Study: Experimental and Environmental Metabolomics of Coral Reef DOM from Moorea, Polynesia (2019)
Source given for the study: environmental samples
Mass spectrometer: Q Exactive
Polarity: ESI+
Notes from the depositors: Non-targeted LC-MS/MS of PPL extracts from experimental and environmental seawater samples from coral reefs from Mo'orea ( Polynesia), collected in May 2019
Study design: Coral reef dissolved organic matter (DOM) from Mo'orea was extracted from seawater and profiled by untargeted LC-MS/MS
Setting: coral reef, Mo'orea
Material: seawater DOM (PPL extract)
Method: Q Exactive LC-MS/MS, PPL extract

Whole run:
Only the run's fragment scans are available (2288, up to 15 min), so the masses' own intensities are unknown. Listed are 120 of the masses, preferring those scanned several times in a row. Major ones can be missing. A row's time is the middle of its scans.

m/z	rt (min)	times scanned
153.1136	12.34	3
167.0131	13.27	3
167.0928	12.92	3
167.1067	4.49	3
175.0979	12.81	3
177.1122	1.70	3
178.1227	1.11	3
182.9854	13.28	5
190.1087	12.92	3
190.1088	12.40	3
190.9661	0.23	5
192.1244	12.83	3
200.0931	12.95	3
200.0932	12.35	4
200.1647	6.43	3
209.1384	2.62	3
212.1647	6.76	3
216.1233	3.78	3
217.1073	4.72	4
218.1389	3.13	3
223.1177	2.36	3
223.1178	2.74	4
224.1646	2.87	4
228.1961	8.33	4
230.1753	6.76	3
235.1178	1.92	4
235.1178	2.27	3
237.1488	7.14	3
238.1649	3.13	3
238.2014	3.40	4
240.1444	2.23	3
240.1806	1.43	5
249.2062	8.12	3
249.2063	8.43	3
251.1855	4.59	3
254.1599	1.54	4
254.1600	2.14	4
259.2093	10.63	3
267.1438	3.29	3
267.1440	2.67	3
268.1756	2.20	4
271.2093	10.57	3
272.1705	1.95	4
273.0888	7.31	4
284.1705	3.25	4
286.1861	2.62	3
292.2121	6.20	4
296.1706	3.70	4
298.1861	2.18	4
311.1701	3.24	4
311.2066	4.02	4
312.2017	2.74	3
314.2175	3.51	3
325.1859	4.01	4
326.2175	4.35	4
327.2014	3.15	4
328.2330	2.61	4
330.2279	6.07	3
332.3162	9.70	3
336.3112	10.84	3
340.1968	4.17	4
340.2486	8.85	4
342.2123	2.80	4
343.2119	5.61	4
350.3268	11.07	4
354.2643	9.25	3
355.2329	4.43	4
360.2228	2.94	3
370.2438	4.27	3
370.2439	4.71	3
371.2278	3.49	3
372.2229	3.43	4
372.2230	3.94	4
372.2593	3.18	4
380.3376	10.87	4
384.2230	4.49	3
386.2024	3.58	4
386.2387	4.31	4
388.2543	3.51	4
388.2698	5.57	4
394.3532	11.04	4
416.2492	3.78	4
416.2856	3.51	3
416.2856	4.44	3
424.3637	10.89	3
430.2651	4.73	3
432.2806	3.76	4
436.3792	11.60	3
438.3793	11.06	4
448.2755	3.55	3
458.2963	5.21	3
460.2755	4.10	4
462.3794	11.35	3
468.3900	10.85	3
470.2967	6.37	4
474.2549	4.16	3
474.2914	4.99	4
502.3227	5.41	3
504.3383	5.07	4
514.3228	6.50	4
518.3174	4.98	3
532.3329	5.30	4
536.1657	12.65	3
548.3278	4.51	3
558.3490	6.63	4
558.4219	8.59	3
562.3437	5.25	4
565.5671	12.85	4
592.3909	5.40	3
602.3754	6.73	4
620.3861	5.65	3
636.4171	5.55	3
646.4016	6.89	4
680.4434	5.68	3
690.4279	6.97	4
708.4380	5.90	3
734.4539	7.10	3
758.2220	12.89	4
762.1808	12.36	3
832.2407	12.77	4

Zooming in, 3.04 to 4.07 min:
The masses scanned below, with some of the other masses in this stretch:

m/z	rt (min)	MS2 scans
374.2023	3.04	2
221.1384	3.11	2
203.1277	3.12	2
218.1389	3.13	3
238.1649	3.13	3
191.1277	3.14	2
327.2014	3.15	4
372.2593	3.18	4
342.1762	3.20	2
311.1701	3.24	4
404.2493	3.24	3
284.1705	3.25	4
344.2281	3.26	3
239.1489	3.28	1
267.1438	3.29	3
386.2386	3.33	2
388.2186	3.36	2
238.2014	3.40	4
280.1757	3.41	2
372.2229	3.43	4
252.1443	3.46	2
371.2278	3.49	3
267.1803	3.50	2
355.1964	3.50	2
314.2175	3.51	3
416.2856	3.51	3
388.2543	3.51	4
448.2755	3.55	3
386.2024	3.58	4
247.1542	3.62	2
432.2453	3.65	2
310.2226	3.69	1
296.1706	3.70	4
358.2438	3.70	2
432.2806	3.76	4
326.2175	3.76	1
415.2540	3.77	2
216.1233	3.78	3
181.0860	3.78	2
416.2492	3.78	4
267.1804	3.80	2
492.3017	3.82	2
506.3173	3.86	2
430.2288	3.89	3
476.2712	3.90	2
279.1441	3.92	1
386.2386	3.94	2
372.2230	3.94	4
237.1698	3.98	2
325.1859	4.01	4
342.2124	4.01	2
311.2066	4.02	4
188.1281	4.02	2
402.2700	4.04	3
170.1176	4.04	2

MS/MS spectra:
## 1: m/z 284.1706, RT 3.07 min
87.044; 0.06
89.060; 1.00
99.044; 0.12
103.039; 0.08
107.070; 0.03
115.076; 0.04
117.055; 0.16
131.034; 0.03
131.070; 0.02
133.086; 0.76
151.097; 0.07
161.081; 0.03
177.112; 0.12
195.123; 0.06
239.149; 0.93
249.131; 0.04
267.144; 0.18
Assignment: Likely formula C11H22O7 ([M+NH4]+, ion C11H26NO7+). Estimated probability 0.99.
Structure candidates for C11H22O7 [M+NH4]+, most likely first:
- O=COCCOCCOCCOCCOCCO (in silico): 0.21
- something else: 0.79

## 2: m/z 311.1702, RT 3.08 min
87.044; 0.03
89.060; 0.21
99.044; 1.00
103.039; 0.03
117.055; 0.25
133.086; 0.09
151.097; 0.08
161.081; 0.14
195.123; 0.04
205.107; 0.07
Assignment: Likely formula C13H26O8 ([M+H]+, ion C13H27O8+). Estimated probability 0.87.
Structure candidates for C13H26O8 [M+H]+, most likely first:
- O=C(O)CCOCCOCCOCCOCCOCCO: 0.18
- O=C(CCOCCOCCOCCOCCO)OCCO (in silico): 0.08
- O=C(CCOCCOCCOCCO)OCCOCCO (in silico): 0.03
- something else: 0.71

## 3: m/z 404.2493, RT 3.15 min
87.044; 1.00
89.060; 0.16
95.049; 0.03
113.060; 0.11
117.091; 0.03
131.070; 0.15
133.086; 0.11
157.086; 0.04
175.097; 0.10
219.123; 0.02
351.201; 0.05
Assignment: Ion formula probably C16H38NO10+. This ion alone may not settle the call. Estimated probability 0.87.

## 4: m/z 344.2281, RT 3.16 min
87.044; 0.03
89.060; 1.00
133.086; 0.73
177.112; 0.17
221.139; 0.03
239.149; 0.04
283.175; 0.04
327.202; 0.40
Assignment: [M+NH4]+ of C14H30O8: heptaethylene glycol, OCCOCCOCCOCCOCCOCCOCCO. Estimated probability 0.96. Likely class: Organooxygen compounds.
Structure candidates for C14H30O8 [M+NH4]+, most likely first:
- heptaethylene glycol, OCCOCCOCCOCCOCCOCCOCCO: 0.96
- something else: 0.04

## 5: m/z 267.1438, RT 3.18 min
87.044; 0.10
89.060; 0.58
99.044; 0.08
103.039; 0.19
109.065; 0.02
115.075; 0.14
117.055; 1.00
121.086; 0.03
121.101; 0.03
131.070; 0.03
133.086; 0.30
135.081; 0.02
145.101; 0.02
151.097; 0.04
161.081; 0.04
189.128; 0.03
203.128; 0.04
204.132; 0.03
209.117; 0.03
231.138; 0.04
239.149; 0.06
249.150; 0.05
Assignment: Elutes with scan 1, and together they fit one molecule, C11H22O7, as [M+NH4]+ there and [M+H]+ here. So this ion is probably C11H23O7+.
Structure candidates for C11H22O7 [M+H]+, most likely first:
- COC(=O)COCCOCCOCCOCCO: 0.37
- something else: 0.63

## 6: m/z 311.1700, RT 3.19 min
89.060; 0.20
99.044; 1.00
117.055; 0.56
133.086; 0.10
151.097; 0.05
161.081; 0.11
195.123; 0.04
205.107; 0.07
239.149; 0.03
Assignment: Ion formula probably C13H27O8+. Estimated probability 0.88.

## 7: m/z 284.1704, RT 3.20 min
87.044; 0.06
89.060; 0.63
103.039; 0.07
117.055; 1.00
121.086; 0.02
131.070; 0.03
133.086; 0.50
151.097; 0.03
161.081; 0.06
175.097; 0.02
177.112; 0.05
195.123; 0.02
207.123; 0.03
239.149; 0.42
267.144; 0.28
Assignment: Neutral losses: NH3 to 267.144, CH3NO to 239.149. Tentatively COC(=O)COCCOCCOCCOCCO (C11H22O7, [M+NH4]+). Estimated probability 0.67.
Structure candidates for C11H22O7 [M+NH4]+, most likely first:
- COC(=O)COCCOCCOCCOCCO: 0.67
- something else: 0.33

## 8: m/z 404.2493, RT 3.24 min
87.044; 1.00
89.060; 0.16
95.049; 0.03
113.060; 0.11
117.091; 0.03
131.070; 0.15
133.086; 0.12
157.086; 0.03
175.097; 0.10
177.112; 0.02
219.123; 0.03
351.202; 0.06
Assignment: Composition C16H38NO10+; not identified further. This ion alone may not settle the call. Estimated probability 0.91.

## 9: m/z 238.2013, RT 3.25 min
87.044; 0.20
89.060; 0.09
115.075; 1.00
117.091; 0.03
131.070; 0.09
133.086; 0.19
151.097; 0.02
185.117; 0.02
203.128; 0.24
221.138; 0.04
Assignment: Likely formula C11H24O4 ([M+NH4]+, ion C11H28NO4+). A better scan would help confirm this. Estimated probability 0.76.

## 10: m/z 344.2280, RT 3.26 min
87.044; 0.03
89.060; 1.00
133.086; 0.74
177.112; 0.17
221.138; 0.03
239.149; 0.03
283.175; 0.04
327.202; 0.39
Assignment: [M+NH4]+ of C14H30O8: heptaethylene glycol, OCCOCCOCCOCCOCCOCCOCCO. Estimated probability 0.96. Likely class: Organooxygen compounds.
Structure candidates for C14H30O8 [M+NH4]+, most likely first:
- heptaethylene glycol, OCCOCCOCCOCCOCCOCCOCCO: 0.96
- something else: 0.04

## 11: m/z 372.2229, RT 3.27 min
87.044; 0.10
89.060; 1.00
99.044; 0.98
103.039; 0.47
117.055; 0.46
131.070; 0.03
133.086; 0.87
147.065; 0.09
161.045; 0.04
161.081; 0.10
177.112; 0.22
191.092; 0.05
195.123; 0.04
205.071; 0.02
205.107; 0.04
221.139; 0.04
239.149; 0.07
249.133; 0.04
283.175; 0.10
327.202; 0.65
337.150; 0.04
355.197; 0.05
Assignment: Neutral losses: CH3NO to 327.202. Likely formula C15H30O9 ([M+NH4]+, ion C15H34NO9+). Estimated probability 0.87. Likely class: Carboxylic acids and derivatives.
Structure candidates for C15H30O9 [M+NH4]+, most likely first:
- O=C(O)CCOCCOCCOCCOCCOCCOCCO: 0.28
- COC(=O)COCCOCCOCCOCCOCCOCCO: 0.05
- something else: 0.67

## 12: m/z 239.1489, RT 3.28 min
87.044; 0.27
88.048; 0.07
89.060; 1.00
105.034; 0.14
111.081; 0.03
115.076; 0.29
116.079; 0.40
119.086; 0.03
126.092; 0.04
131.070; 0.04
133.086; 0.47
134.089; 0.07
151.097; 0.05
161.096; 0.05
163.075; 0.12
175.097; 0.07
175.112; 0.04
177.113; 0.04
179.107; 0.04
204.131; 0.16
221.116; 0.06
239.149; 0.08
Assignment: Likely formula C10H22O6 ([M+H]+, ion C10H23O6+). Estimated probability 0.98.
Structure candidates for C10H22O6 [M+H]+, most likely first:
- pentaethylene glycol, OCCOCCOCCOCCOCCO: 0.35
- something else: 0.65

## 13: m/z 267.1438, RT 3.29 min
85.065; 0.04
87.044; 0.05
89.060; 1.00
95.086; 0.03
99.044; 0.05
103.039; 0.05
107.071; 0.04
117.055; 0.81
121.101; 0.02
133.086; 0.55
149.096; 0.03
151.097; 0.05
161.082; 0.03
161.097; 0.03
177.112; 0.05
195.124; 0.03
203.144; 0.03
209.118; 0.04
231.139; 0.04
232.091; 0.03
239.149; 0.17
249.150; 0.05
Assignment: Comes out with scan 7, and together they fit one molecule, C11H22O7, as [M+NH4]+ there and [M+H]+ here. The ion is then C11H23O7+.
Structure candidates for C11H22O7 [M+H]+, most likely first:
- O=COCCOCCOCCOCCOCCO (in silico): 0.11
- something else: 0.89

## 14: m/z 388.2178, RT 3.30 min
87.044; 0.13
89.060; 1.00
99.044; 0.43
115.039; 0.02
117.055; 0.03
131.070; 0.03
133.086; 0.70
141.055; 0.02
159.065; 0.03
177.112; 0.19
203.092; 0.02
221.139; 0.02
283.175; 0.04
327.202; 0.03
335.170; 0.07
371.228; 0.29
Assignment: Ion formula probably C15H34NO10+. This spectrum alone may not be enough to confirm it. Estimated probability 0.54.

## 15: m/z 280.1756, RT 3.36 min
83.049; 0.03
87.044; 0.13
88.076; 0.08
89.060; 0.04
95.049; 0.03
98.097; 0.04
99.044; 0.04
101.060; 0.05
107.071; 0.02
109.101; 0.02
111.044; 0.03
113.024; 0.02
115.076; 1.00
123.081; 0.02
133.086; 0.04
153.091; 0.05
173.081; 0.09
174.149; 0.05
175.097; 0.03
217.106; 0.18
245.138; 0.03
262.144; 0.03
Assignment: Likely formula C12H22O6 ([M+NH4]+, ion C12H26NO6+). Estimated probability 0.93.

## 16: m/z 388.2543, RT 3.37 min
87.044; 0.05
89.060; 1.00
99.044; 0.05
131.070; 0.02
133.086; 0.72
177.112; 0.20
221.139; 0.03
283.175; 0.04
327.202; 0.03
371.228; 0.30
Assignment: [M+NH4]+ of C16H34O9: Octaethylene glycol, OCCOCCOCCOCCOCCOCCOCCOCCO. Estimated probability 0.91. Likely class: Organooxygen compounds.
Structure candidates for C16H34O9 [M+NH4]+, most likely first:
- Octaethylene glycol, OCCOCCOCCOCCOCCOCCOCCOCCO: 0.91
- something else: 0.09

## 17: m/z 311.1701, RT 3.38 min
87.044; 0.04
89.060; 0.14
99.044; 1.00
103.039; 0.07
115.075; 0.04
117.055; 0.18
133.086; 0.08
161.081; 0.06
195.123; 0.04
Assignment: Likely formula C13H26O8 ([M+H]+, ion C13H27O8+). Estimated probability 0.87.
Structure candidates for C13H26O8 [M+H]+, most likely first:
- O=C(O)CCOCCOCCOCCOCCOCCO: 0.18
- O=C(CCOCCOCCOCCOCCO)OCCO (in silico): 0.08
- O=C(CCOCCOCCOCCO)OCCOCCO (in silico): 0.03
- something else: 0.71

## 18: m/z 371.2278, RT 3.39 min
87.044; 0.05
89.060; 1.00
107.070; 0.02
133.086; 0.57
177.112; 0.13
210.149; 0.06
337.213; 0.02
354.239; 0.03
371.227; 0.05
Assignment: Appears at about the same time as scan 16, and the two masses fit one molecule, C16H34O9, as [M+NH4]+ there and [M+H]+ here. [M+H]+ of C16H34O9: Octaethylene glycol, OCCOCCOCCOCCOCCOCCOCCOCCO. Estimated probability 0.92. Likely class: Organooxygen compounds.
Structure candidates for C16H34O9 [M+H]+, most likely first:
- Octaethylene glycol, OCCOCCOCCOCCOCCOCCOCCOCCO: 0.92
- something else: 0.08

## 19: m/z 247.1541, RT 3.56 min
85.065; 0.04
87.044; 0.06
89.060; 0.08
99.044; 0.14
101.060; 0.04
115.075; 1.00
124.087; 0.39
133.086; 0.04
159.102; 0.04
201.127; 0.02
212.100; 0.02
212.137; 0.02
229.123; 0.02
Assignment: Likely formula C12H22O5 ([M+H]+, ion C12H23O5+). Estimated probability 0.78.

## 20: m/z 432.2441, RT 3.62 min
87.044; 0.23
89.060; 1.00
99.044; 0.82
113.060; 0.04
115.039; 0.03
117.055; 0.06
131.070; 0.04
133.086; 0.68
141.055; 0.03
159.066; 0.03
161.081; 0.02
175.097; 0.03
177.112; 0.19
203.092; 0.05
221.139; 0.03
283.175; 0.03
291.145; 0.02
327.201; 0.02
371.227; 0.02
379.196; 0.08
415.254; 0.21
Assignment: Ion formula probably C17H38NO11+. Estimated probability 0.69.
Structure candidates for C17H34O11 [M+NH4]+, most likely first:
- O=C(O)OCCOCCOCCOCCOCCOCCOCCOCCO: 0.49
- something else: 0.51

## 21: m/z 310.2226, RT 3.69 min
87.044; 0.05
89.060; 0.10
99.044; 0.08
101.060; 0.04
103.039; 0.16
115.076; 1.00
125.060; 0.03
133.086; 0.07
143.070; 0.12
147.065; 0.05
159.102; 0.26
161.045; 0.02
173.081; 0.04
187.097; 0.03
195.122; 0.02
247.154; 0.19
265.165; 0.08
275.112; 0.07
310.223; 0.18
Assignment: Low-mass fragments fit 133.086 C6H13O3+, 103.039 C4H7O3+, 99.044 C5H7O2+, 89.060 C4H9O2+. Candidate ion formulas, none certain: C14H32NO6+, score 0.80. If right, neutral C14H28O6, [M+NH4]+.

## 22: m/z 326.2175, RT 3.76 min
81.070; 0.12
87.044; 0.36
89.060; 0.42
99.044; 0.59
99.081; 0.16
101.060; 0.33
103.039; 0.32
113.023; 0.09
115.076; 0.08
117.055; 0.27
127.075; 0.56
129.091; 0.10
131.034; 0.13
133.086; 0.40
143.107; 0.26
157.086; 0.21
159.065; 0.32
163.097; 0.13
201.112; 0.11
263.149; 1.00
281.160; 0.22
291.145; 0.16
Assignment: Neutral losses: C2H7N to 281.160. Likely formula C14H28O7 ([M+NH4]+, ion C14H32NO7+). Estimated probability 0.84.

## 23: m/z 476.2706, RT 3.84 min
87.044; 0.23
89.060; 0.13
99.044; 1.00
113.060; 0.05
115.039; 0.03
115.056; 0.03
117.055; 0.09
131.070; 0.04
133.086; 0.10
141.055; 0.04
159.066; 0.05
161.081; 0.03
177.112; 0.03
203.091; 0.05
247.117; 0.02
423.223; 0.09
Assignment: Likely formula C19H38O12 ([M+NH4]+, ion C19H42NO12+). A better scan would help confirm this. Estimated probability 0.74.
Structure candidates for C19H38O12 [M+NH4]+, most likely first:
- OCCOCCOCCOCCOCCOCCOCCOC1OCC(O)C(O)C1O (in silico): 0.10
- something else: 0.90

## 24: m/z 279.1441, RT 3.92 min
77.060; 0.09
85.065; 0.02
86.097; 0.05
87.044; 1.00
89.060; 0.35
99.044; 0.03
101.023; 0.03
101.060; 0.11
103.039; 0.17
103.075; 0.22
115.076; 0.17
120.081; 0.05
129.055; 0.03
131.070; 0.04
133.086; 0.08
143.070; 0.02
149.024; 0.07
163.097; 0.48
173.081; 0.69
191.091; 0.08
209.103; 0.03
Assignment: Likely formula C12H22O7 ([M+H]+, ion C12H23O7+). Estimated probability 0.75.

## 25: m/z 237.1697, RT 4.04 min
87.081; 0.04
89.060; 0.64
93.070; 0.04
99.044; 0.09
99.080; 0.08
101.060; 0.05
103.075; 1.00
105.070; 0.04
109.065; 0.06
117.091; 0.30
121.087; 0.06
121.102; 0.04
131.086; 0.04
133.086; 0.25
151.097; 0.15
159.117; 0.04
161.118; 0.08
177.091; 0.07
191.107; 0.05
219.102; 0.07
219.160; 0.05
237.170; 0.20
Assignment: Likely formula C11H24O5 ([M+H]+, ion C11H25O5+). Estimated probability 0.93. Likely class: Organooxygen compounds. A better scan would help confirm this.

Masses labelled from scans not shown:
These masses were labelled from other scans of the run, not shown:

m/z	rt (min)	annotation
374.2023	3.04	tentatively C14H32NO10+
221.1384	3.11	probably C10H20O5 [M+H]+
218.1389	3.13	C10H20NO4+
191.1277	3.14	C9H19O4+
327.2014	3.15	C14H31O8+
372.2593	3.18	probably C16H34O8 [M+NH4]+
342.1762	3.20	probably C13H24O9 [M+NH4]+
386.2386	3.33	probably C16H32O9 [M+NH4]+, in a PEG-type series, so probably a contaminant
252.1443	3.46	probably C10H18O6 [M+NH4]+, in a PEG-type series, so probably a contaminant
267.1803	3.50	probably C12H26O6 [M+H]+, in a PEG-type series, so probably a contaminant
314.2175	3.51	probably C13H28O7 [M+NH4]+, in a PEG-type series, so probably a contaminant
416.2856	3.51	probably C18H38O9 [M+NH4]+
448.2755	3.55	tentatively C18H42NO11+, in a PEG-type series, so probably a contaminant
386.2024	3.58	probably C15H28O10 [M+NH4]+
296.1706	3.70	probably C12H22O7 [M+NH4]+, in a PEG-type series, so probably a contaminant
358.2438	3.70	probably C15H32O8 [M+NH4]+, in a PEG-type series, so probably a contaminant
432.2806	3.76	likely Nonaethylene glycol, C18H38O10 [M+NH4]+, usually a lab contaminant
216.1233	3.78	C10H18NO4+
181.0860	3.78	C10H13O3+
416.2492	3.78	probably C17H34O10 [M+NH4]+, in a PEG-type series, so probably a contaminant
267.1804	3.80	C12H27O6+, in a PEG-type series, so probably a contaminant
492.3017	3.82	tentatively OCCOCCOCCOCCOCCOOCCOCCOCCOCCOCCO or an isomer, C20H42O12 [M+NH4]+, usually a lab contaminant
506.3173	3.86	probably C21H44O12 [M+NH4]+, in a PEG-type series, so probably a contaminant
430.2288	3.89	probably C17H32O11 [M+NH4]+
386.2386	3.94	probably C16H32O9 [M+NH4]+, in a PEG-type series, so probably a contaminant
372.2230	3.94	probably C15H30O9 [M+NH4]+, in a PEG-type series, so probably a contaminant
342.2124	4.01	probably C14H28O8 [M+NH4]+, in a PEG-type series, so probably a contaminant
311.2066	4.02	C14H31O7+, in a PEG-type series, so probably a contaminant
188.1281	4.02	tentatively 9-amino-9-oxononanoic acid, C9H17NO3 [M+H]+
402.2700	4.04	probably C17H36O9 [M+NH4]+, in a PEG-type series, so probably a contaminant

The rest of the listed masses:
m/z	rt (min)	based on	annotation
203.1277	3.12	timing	probably [M+H-H2O]+ of the molecule that gives 221.1384 (C10H20O5)
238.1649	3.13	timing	probably [M+NH4]+ of the molecule that gives 221.1384 (C10H20O5)
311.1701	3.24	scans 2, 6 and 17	probably C13H26O8 [M+H]+
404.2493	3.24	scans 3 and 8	tentatively C16H38NO10+, in a PEG-type series, so probably a contaminant
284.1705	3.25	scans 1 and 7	tentatively COC(=O)COCCOCCOCCOCCO, C11H22O7 [M+NH4]+, usually a lab contaminant
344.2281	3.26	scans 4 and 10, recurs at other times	heptaethylene glycol, C14H30O8 [M+NH4]+, usually a lab contaminant (perhaps background, or a peak's tail)
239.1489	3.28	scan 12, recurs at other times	probably C10H22O6 [M+H]+ (perhaps background, or a peak's tail)
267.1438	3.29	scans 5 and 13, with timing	probably [M+H]+ of the molecule that gives 284.1705 (tentatively COC(=O)COCCOCCOCCOCCO), usually a lab contaminant
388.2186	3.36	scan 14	tentatively C15H34NO10+, in a PEG-type series, so probably a contaminant
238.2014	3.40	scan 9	probably C11H24O4 [M+NH4]+
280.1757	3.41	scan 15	probably C12H22O6 [M+NH4]+
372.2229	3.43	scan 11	probably C15H30O9 [M+NH4]+, in a PEG-type series, so probably a contaminant
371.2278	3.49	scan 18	Octaethylene glycol, C16H34O9 [M+H]+, usually a lab contaminant
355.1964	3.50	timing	probably [M+H]+ of the molecule that gives 372.2229 (C15H30O9), in a PEG-type series, so probably a contaminant
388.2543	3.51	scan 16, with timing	probably [M+NH4]+ of the molecule that gives 371.2278 (Octaethylene glycol), usually a lab contaminant
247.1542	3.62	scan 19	probably C12H22O5 [M+H]+
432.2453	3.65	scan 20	tentatively C17H38NO11+, in a PEG-type series, so probably a contaminant
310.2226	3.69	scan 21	no label
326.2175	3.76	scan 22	probably C14H28O7 [M+NH4]+, in a PEG-type series, so probably a contaminant
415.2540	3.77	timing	probably [M+H]+ of the molecule that gives 432.2806 (likely Nonaethylene glycol), usually a lab contaminant
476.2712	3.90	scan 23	probably C19H38O12 [M+NH4]+, in a PEG-type series, so probably a contaminant
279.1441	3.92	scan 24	probably C12H22O7 [M+H]+
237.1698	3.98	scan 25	probably C11H24O5 [M+H]+
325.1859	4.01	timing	probably [M+H]+ of the molecule that gives 342.2124 (C14H28O8), in a PEG-type series, so probably a contaminant
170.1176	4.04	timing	probably [M+H-H2O]+ of the molecule that gives 188.1281 (tentatively 9-amino-9-oxononanoic acid)

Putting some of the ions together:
- At 3.11 min, 3 masses probably come from one molecule, C10H20O5: 221.1384 [M+H]+, 238.1649 [M+NH4]+ and 203.1277 [M+H-H2O]+.
- At 3.25 min, 2 masses probably come from one molecule, tentatively COC(=O)COCCOCCOCCOCCO (C11H22O7), usually a lab contaminant: 284.1705 [M+NH4]+ and 267.1438 [M+H]+.
- At 3.43 min, 2 masses probably come from one molecule, C15H30O9, in a PEG-type series, so probably a contaminant: 372.2229 [M+NH4]+ and 355.1964 [M+H]+.
- At 3.49 min, 2 masses probably come from one molecule, Octaethylene glycol (C16H34O9), usually a lab contaminant: 371.2278 [M+H]+ and 388.2543 [M+NH4]+.
- At 3.76 min, 2 masses probably come from one molecule, likely Nonaethylene glycol (C18H38O10), usually a lab contaminant: 432.2806 [M+NH4]+ and 415.2540 [M+H]+.
- At 4.01 min, 2 masses probably come from one molecule, C14H28O8, in a PEG-type series, so probably a contaminant: 342.2124 [M+NH4]+ and 325.1859 [M+H]+.
- At 4.02 min, 2 masses probably come from one molecule, tentatively 9-amino-9-oxononanoic acid (C9H17NO3): 188.1281 [M+H]+ and 170.1176 [M+H-H2O]+.